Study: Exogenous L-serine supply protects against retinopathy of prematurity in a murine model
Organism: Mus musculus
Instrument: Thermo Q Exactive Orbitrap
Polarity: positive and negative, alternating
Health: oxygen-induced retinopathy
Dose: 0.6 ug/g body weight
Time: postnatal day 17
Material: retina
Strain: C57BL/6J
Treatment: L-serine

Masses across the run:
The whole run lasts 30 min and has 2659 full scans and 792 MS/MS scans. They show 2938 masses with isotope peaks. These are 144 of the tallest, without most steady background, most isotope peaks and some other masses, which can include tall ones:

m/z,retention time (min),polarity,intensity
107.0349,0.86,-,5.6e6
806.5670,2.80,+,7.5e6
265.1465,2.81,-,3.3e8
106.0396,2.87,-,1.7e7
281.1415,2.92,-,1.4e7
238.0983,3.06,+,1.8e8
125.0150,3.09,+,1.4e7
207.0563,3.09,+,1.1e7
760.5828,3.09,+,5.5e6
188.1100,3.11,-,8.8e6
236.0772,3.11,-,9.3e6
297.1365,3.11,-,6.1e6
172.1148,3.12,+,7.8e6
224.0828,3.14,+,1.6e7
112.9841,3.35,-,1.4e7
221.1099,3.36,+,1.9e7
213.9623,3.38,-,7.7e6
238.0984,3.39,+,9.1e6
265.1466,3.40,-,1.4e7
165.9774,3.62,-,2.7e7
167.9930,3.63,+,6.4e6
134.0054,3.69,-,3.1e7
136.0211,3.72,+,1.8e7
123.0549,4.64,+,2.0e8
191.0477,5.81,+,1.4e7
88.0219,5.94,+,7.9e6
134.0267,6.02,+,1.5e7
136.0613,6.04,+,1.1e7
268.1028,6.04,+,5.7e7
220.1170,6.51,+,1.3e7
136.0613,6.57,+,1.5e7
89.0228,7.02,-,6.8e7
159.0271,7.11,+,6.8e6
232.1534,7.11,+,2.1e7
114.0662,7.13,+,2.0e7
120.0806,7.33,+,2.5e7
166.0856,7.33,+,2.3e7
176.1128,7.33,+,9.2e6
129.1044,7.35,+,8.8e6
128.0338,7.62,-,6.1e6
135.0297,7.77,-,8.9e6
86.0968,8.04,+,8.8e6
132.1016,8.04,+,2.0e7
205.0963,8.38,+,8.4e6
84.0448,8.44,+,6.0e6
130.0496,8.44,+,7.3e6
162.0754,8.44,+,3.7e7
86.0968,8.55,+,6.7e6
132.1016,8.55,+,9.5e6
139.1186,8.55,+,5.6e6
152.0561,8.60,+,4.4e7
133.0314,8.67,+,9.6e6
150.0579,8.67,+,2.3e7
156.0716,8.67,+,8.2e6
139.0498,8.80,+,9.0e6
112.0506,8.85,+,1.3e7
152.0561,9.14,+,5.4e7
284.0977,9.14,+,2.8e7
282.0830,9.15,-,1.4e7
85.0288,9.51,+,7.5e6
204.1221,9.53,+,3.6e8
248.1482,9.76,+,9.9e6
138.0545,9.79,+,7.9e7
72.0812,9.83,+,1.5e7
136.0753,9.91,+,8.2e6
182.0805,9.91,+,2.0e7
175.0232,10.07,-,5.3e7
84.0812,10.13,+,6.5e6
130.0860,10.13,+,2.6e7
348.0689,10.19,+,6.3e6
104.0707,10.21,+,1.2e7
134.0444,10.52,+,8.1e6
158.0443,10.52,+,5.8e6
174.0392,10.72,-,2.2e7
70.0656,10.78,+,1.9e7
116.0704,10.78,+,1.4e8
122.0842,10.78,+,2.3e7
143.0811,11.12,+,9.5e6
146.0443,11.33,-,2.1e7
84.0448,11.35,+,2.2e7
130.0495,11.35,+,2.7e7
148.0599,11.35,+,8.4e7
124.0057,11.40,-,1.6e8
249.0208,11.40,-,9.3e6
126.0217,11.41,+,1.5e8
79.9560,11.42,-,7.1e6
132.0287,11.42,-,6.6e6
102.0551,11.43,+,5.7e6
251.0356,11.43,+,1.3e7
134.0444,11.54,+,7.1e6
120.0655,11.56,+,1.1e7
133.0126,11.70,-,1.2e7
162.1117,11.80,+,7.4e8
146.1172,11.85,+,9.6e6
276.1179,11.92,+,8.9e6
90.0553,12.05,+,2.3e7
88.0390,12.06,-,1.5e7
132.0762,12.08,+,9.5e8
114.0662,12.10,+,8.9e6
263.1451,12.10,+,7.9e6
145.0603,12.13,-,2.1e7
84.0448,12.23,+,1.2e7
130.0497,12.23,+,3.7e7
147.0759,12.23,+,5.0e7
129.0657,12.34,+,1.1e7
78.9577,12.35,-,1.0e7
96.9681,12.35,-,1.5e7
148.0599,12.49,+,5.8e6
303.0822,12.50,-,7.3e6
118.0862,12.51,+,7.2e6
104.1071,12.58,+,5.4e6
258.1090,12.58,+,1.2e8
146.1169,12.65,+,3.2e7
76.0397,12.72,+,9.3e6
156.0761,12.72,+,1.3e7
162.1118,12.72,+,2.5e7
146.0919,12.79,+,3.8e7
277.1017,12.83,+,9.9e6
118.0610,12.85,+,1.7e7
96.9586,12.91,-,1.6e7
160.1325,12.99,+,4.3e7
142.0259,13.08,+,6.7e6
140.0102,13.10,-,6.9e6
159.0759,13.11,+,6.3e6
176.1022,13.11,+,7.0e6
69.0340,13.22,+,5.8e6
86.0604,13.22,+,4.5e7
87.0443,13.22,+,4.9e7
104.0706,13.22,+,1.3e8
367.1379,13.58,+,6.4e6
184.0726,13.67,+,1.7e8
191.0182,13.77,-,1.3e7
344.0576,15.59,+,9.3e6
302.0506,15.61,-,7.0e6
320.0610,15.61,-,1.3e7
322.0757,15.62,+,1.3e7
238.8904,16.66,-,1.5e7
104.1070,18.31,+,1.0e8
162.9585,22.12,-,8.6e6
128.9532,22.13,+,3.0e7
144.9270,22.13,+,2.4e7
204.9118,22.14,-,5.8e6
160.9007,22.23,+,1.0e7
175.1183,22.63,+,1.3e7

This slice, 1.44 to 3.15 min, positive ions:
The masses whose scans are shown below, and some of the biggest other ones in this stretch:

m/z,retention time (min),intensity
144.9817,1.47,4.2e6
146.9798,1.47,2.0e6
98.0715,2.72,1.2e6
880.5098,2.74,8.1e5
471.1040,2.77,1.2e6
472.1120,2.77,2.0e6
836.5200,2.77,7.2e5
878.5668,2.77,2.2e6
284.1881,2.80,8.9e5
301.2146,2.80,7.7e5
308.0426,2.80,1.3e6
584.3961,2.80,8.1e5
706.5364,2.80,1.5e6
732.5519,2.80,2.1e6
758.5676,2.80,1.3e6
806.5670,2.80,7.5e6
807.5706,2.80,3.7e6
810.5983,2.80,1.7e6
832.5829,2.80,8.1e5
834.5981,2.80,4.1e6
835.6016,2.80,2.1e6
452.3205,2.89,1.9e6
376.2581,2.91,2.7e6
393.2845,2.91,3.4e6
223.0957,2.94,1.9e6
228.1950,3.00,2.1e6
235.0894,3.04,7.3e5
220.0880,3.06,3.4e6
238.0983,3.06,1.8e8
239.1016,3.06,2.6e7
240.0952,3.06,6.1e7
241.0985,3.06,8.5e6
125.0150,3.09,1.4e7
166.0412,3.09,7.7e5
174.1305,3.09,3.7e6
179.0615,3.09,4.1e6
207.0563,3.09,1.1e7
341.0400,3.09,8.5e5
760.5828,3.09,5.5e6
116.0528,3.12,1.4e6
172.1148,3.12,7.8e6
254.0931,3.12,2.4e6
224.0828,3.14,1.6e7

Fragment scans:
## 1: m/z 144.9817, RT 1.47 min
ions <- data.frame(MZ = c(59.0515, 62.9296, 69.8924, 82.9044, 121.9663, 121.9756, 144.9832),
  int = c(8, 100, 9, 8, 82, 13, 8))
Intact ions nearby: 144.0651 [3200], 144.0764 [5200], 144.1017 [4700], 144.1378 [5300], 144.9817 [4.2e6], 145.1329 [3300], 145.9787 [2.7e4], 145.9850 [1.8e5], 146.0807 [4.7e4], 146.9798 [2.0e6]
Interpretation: Reads as inorganic or metal-containing ion.

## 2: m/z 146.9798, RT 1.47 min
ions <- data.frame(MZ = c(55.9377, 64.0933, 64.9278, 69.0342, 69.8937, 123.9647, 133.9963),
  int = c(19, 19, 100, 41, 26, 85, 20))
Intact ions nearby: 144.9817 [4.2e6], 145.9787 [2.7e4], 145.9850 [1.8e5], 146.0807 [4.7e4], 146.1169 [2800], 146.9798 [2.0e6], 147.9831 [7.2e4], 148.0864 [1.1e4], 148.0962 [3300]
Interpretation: Reads as inorganic or metal-containing ion.

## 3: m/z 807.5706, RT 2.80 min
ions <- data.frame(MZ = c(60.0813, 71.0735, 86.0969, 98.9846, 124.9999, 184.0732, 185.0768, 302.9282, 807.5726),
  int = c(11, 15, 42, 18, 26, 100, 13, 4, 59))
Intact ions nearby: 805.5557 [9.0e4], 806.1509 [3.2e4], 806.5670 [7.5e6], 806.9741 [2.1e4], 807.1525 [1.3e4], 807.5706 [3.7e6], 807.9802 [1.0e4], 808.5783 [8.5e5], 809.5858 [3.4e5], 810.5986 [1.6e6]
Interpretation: Likely the lipid PC 38:6 (C46H80NO8P, [M+H]+). What was isolated is the M+1 isotope of that ion.

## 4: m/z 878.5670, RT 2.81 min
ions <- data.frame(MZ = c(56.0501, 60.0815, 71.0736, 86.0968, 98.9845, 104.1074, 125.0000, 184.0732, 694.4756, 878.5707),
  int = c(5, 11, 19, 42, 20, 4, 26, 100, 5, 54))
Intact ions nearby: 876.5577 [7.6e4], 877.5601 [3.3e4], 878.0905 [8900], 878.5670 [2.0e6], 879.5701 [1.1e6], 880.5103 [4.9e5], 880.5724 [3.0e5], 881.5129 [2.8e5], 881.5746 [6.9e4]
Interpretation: phosphatidylcholine; PC 44:12; C52H80NO8P; [M+H]+. Only the total of carbons and double bonds is known.
Peaks:
- 56.0501 = C3H6N+
- 60.0815 = C3H10N+
- 86.0968 = C5H12N+
- 98.9845 = H4O4P+
- 104.1074 = C5H14NO+
- 125.0000 = C2H6O4P+
- 184.0732 = C5H15NO4P+
- 878.5707 = C52H81NO8P+ (precursor)

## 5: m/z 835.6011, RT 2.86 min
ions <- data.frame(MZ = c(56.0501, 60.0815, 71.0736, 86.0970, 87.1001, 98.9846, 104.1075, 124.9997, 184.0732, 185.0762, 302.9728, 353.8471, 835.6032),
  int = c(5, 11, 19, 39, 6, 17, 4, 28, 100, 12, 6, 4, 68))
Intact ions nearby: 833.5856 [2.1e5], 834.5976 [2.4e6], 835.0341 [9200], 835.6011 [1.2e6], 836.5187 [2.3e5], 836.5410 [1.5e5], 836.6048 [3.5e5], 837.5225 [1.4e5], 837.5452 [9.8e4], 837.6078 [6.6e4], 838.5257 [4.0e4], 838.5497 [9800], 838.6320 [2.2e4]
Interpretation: Likely the lipid PC 40:6 (C48H84NO8P, [M+H]+). What was isolated is the M+1 isotope of that ion.

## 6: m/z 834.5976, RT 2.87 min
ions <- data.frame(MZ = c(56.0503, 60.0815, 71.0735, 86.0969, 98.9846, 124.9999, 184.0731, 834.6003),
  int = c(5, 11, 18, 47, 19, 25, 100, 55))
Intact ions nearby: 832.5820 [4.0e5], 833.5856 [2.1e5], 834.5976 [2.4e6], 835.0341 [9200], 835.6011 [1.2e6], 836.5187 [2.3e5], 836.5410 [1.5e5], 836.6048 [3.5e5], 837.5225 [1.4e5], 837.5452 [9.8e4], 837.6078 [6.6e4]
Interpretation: phosphatidylcholine; PC 40:6; C48H84NO8P; [M+H]+. Sum composition; the individual chains are not resolved.
Peaks:
- 56.0503 = C3H6N+
- 60.0815 = C3H10N+
- 86.0969 = C5H12N+
- 98.9846 = H4O4P+
- 124.9999 = C2H6O4P+
- 184.0731 = C5H15NO4P+
- 834.6003 = C48H85NO8P+ (precursor)

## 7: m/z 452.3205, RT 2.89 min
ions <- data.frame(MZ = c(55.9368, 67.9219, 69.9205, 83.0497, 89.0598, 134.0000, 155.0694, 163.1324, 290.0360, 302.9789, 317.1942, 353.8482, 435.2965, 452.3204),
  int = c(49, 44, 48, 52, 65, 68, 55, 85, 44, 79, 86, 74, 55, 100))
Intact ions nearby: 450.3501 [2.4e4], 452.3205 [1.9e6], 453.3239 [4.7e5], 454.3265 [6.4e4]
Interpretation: Tentative composition C22H46NO8+.

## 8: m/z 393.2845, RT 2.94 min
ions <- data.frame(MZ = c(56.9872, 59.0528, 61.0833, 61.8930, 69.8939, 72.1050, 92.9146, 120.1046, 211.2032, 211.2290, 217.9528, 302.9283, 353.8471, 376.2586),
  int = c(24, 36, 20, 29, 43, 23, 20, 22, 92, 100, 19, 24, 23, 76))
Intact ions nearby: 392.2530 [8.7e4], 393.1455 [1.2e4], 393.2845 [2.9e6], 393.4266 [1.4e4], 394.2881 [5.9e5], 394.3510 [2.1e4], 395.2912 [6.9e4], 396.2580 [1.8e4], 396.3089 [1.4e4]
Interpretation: Tentative composition C21H37N4O3+. This scan alone may not settle the call. Much of the strong signal is not assigned to this ion.

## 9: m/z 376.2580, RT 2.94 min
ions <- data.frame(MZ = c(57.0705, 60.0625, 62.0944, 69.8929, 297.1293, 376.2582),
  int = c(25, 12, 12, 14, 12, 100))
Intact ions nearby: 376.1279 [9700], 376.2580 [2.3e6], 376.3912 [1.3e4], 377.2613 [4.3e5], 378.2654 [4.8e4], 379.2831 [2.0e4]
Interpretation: Appears at about the same time as scan 8, which has this ion among its fragments, so it may be a piece formed before the scan. Without that clue: Tentative composition C21H34N3O3+. This ion alone may not settle the call.

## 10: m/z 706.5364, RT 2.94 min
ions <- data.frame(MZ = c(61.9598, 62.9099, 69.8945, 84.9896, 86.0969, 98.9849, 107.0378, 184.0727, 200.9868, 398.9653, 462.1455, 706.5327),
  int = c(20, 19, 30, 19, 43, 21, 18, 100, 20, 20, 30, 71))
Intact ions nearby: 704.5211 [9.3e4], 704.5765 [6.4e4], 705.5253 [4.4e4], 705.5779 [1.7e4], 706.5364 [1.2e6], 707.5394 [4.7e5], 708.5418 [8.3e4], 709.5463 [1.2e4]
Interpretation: Lipid: PC 30:0 (C38H76NO8P, [M+H]+).
Peaks:
- 86.0969 = C5H12N+
- 98.9849 = H4O4P+
- 184.0727 = C5H15NO4P+
- 706.5327 = C38H77NO8P+ (precursor)

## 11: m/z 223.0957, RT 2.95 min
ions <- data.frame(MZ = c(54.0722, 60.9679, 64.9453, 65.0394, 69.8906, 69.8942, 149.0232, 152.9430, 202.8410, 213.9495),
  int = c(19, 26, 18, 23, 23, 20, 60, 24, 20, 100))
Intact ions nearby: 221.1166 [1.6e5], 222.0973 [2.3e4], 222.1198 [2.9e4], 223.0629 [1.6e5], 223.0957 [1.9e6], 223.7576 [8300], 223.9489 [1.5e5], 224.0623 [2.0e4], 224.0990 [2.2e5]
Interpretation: Tentative composition C12H15O4+. Much of the strong signal is not assigned to this ion.

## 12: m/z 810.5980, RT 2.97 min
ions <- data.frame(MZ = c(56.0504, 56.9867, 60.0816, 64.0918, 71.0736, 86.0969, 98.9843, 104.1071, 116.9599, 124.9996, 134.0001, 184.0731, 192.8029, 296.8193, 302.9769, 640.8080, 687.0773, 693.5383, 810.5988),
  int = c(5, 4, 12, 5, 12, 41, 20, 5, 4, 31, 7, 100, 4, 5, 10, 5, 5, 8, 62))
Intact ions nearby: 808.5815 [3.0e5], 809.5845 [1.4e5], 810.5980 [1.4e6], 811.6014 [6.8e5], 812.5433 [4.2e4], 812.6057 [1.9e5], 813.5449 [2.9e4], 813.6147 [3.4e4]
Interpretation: Lipid: PC 38:4 (C46H84NO8P, [M+H]+). Only the total of carbons and double bonds is known.
Peaks:
- 56.0504 = C3H6N+
- 60.0816 = C3H10N+
- 86.0969 = C5H12N+
- 98.9843 = H4O4P+
- 104.1071 = C5H14NO+
- 124.9996 = C2H6O4P+
- 134.0001 = C3H5NO3P+
- 184.0731 = C5H15NO4P+
- 693.5383 = C45H74O3P+
- 810.5988 = C46H85NO8P+ (precursor)

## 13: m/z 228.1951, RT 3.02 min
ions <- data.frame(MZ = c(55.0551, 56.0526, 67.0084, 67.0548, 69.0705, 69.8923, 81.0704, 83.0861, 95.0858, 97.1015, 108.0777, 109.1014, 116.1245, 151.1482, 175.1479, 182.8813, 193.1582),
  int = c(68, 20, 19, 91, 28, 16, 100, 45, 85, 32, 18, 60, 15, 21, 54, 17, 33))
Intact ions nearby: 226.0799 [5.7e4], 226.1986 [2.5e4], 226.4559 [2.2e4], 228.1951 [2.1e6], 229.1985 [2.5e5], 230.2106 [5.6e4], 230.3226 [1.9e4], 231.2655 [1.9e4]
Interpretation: Composition C13H26NO2+; not identified further.
Peaks:
- 55.0551 = C4H7+ (loss of C9H19NO2)
- 67.0548 = C5H7+ (loss of C8H19NO2)
- 69.0705 = C5H9+ (loss of C8H17NO2)
- 81.0704 = C6H9+ (loss of C7H17NO2)
- 83.0861 = C6H11+ (loss of C7H15NO2)
- 95.0858 = C7H11+ (loss of C6H15NO2)
- 97.1015 = C7H13+ (loss of C6H13NO2)
- 109.1014 = C8H13+ (loss of C5H13NO2)
- 151.1482 = C11H19+ (loss of C2H7NO2)
- 175.1479 = C13H19+ (loss of 2 H2O + NH3)
- 193.1582 = C13H21O+ (loss of H2O + NH3)

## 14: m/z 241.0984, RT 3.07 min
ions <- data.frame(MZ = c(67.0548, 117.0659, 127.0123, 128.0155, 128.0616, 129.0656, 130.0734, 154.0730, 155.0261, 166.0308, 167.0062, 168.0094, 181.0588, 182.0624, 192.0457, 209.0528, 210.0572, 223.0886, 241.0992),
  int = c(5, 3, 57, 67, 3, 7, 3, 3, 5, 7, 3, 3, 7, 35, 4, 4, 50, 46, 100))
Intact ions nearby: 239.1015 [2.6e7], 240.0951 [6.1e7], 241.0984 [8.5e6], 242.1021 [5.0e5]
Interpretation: Probably not a sample metabolite as such: iron adduct ion, FeC10H21N2O+.

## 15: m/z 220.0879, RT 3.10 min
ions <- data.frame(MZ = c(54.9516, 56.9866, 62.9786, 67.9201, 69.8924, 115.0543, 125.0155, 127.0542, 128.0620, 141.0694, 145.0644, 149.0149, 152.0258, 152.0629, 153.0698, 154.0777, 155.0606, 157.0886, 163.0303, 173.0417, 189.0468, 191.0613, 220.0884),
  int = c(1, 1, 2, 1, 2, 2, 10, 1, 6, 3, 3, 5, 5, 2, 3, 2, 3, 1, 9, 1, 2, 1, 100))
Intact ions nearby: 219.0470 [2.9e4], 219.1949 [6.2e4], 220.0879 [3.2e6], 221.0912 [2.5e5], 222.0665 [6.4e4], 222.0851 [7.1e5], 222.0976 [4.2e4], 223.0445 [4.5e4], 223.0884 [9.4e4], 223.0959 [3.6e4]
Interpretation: Likely Ketamine, CNC1(c2ccccc2Cl)CCCCC1=O (C13H16ClNO, [M+H-H2O]+).
Candidates for C13H16ClNO [M+H-H2O]+, with the chance of each:
- 79% Ketamine, CNC1(c2ccccc2Cl)CCCCC1=O
- 4% 1-(2-chlorophenyl)-2-methyliminocyclohexan-1-ol, CN=C1CCCCC1(O)c1ccccc1Cl
- 17% none of these
Peaks:
- 115.0543 = C9H7+ (loss of C4H8ClN)
- 125.0155 = C7H6Cl+ chlorobenzyl
- 127.0542 = C10H7+ (loss of C3H8ClN)
- 128.0620 = C10H8+•
- 141.0694 = C11H9+ (loss of C2H6ClN)
- 149.0149 = C9H6Cl+ (loss of C4H9N)
- 152.0258 = C8H7ClN+ (loss of C5H8)
- 154.0777 = C12H10+•
- 157.0886 = C11H11N+•
- 163.0303 = C10H8Cl+ (loss of C3H7N)
- 189.0468 = C12H10Cl+ (loss of CH5N)
- 220.0884 = C13H15ClN+ (precursor)

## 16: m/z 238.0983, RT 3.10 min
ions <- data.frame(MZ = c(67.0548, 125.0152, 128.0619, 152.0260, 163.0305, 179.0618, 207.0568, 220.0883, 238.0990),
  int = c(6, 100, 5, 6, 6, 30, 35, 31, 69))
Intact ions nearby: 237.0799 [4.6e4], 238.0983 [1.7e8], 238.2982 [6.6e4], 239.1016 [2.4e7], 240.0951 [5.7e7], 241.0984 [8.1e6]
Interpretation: Elutes with scan 15, and together they fit one molecule, C13H16ClNO, as [M+H-H2O]+ there and [M+H]+ here. [M+H]+ of Ketamine (C13H16ClNO); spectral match. CNC1(c2ccccc2Cl)CCCCC1=O Isomers are not excluded.
Peaks:
- 67.0548 = C5H7+ (loss of C8H10ClNO)
- 125.0152 = C7H6Cl+ chlorobenzyl
- 152.0260 = C8H7ClN+ (loss of C5H10O)
- 163.0305 = C10H8Cl+ (loss of C3H9NO)
- 179.0618 = C11H12Cl+ (loss of C2H5NO)
- 207.0568 = C12H12ClO+ (loss of CH5N)
- 220.0883 = C13H15ClN+ (loss of H2O)
- 238.0990 = C13H17ClNO+ (precursor)

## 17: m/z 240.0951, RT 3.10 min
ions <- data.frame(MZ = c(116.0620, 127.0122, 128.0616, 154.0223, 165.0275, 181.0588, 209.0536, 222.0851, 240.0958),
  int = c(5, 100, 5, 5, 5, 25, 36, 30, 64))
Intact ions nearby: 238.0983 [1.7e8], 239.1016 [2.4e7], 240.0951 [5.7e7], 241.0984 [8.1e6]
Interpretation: Composition C13H17ClNO+; not identified further. What was isolated is the M+2 isotope of that ion.

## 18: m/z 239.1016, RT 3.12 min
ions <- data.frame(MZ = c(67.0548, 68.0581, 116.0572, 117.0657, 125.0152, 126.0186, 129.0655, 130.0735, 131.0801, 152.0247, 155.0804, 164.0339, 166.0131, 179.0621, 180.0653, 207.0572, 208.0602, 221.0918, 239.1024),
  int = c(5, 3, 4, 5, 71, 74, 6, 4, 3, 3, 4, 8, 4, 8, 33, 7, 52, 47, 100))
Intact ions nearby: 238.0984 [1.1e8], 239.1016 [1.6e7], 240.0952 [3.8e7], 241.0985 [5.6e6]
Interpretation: Composition C13H17ClNO+; not identified further. What was isolated is the M+1 isotope of that ion.

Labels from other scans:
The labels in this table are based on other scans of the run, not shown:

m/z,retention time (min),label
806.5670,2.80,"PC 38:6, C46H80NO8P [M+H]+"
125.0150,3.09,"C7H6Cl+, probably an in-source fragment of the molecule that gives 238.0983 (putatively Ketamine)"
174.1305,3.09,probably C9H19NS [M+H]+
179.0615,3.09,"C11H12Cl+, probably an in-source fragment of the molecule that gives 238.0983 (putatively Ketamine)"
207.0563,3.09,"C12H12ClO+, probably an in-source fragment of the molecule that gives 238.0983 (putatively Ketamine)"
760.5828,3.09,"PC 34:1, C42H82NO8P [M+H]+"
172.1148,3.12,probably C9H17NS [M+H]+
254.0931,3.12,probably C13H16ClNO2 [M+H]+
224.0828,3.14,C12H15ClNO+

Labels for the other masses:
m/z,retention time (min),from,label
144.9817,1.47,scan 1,probably an inorganic or metal-containing ion
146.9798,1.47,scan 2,probably an inorganic or metal-containing ion
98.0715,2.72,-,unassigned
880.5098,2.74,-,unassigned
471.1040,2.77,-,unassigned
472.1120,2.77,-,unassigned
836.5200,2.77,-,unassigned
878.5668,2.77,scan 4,"PC 44:12, C52H80NO8P [M+H]+"
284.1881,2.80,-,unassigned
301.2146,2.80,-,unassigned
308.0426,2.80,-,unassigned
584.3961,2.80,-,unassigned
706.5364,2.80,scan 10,"PC 30:0, C38H76NO8P [M+H]+"
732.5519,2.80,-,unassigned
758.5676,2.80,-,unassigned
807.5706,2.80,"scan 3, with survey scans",probably an isotope peak of 806.5670
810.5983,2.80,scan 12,"PC 38:4, C46H84NO8P [M+H]+"
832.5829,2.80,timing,probably [M+Na]+ of the molecule that gives 810.5983 (PC 38:4)
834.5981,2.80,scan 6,"PC 40:6, C48H84NO8P [M+H]+"
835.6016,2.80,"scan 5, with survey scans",probably an isotope peak of 834.5981
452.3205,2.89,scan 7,tentatively C22H46NO8+
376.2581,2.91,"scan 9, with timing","C21H34N3O3+, probably an in-source fragment of the molecule that gives 393.2845 (tentatively C21H37N4O3+)"
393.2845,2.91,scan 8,tentatively C21H37N4O3+ (the spectrum may be mixed)
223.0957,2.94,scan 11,tentatively C12H15O4+ (the spectrum may be mixed)
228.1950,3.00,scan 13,C13H26NO2+
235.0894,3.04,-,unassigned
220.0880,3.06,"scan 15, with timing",probably [M+H-H2O]+ of the molecule that gives 238.0983 (putatively Ketamine)
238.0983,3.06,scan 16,"putatively Ketamine, C13H16ClNO [M+H]+"
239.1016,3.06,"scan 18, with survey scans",probably an isotope peak of 238.0983
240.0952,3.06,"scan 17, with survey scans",probably an isotope peak of 238.0983
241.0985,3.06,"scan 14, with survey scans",probably an isotope peak of 238.0983
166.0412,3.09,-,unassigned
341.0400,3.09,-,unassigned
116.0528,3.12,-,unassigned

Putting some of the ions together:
- At 2.80 min, 2 masses probably come from one molecule, PC 38:4 (C46H84NO8P): 810.5983 [M+H]+ and 832.5829 [M+Na]+.
- At 3.06 min, 5 masses probably come from one molecule, putatively Ketamine (C13H16ClNO): 238.0983 [M+H]+, 220.0880 [M+H-H2O]+, 125.0150 fragment, 179.0615 fragment and 207.0563 fragment.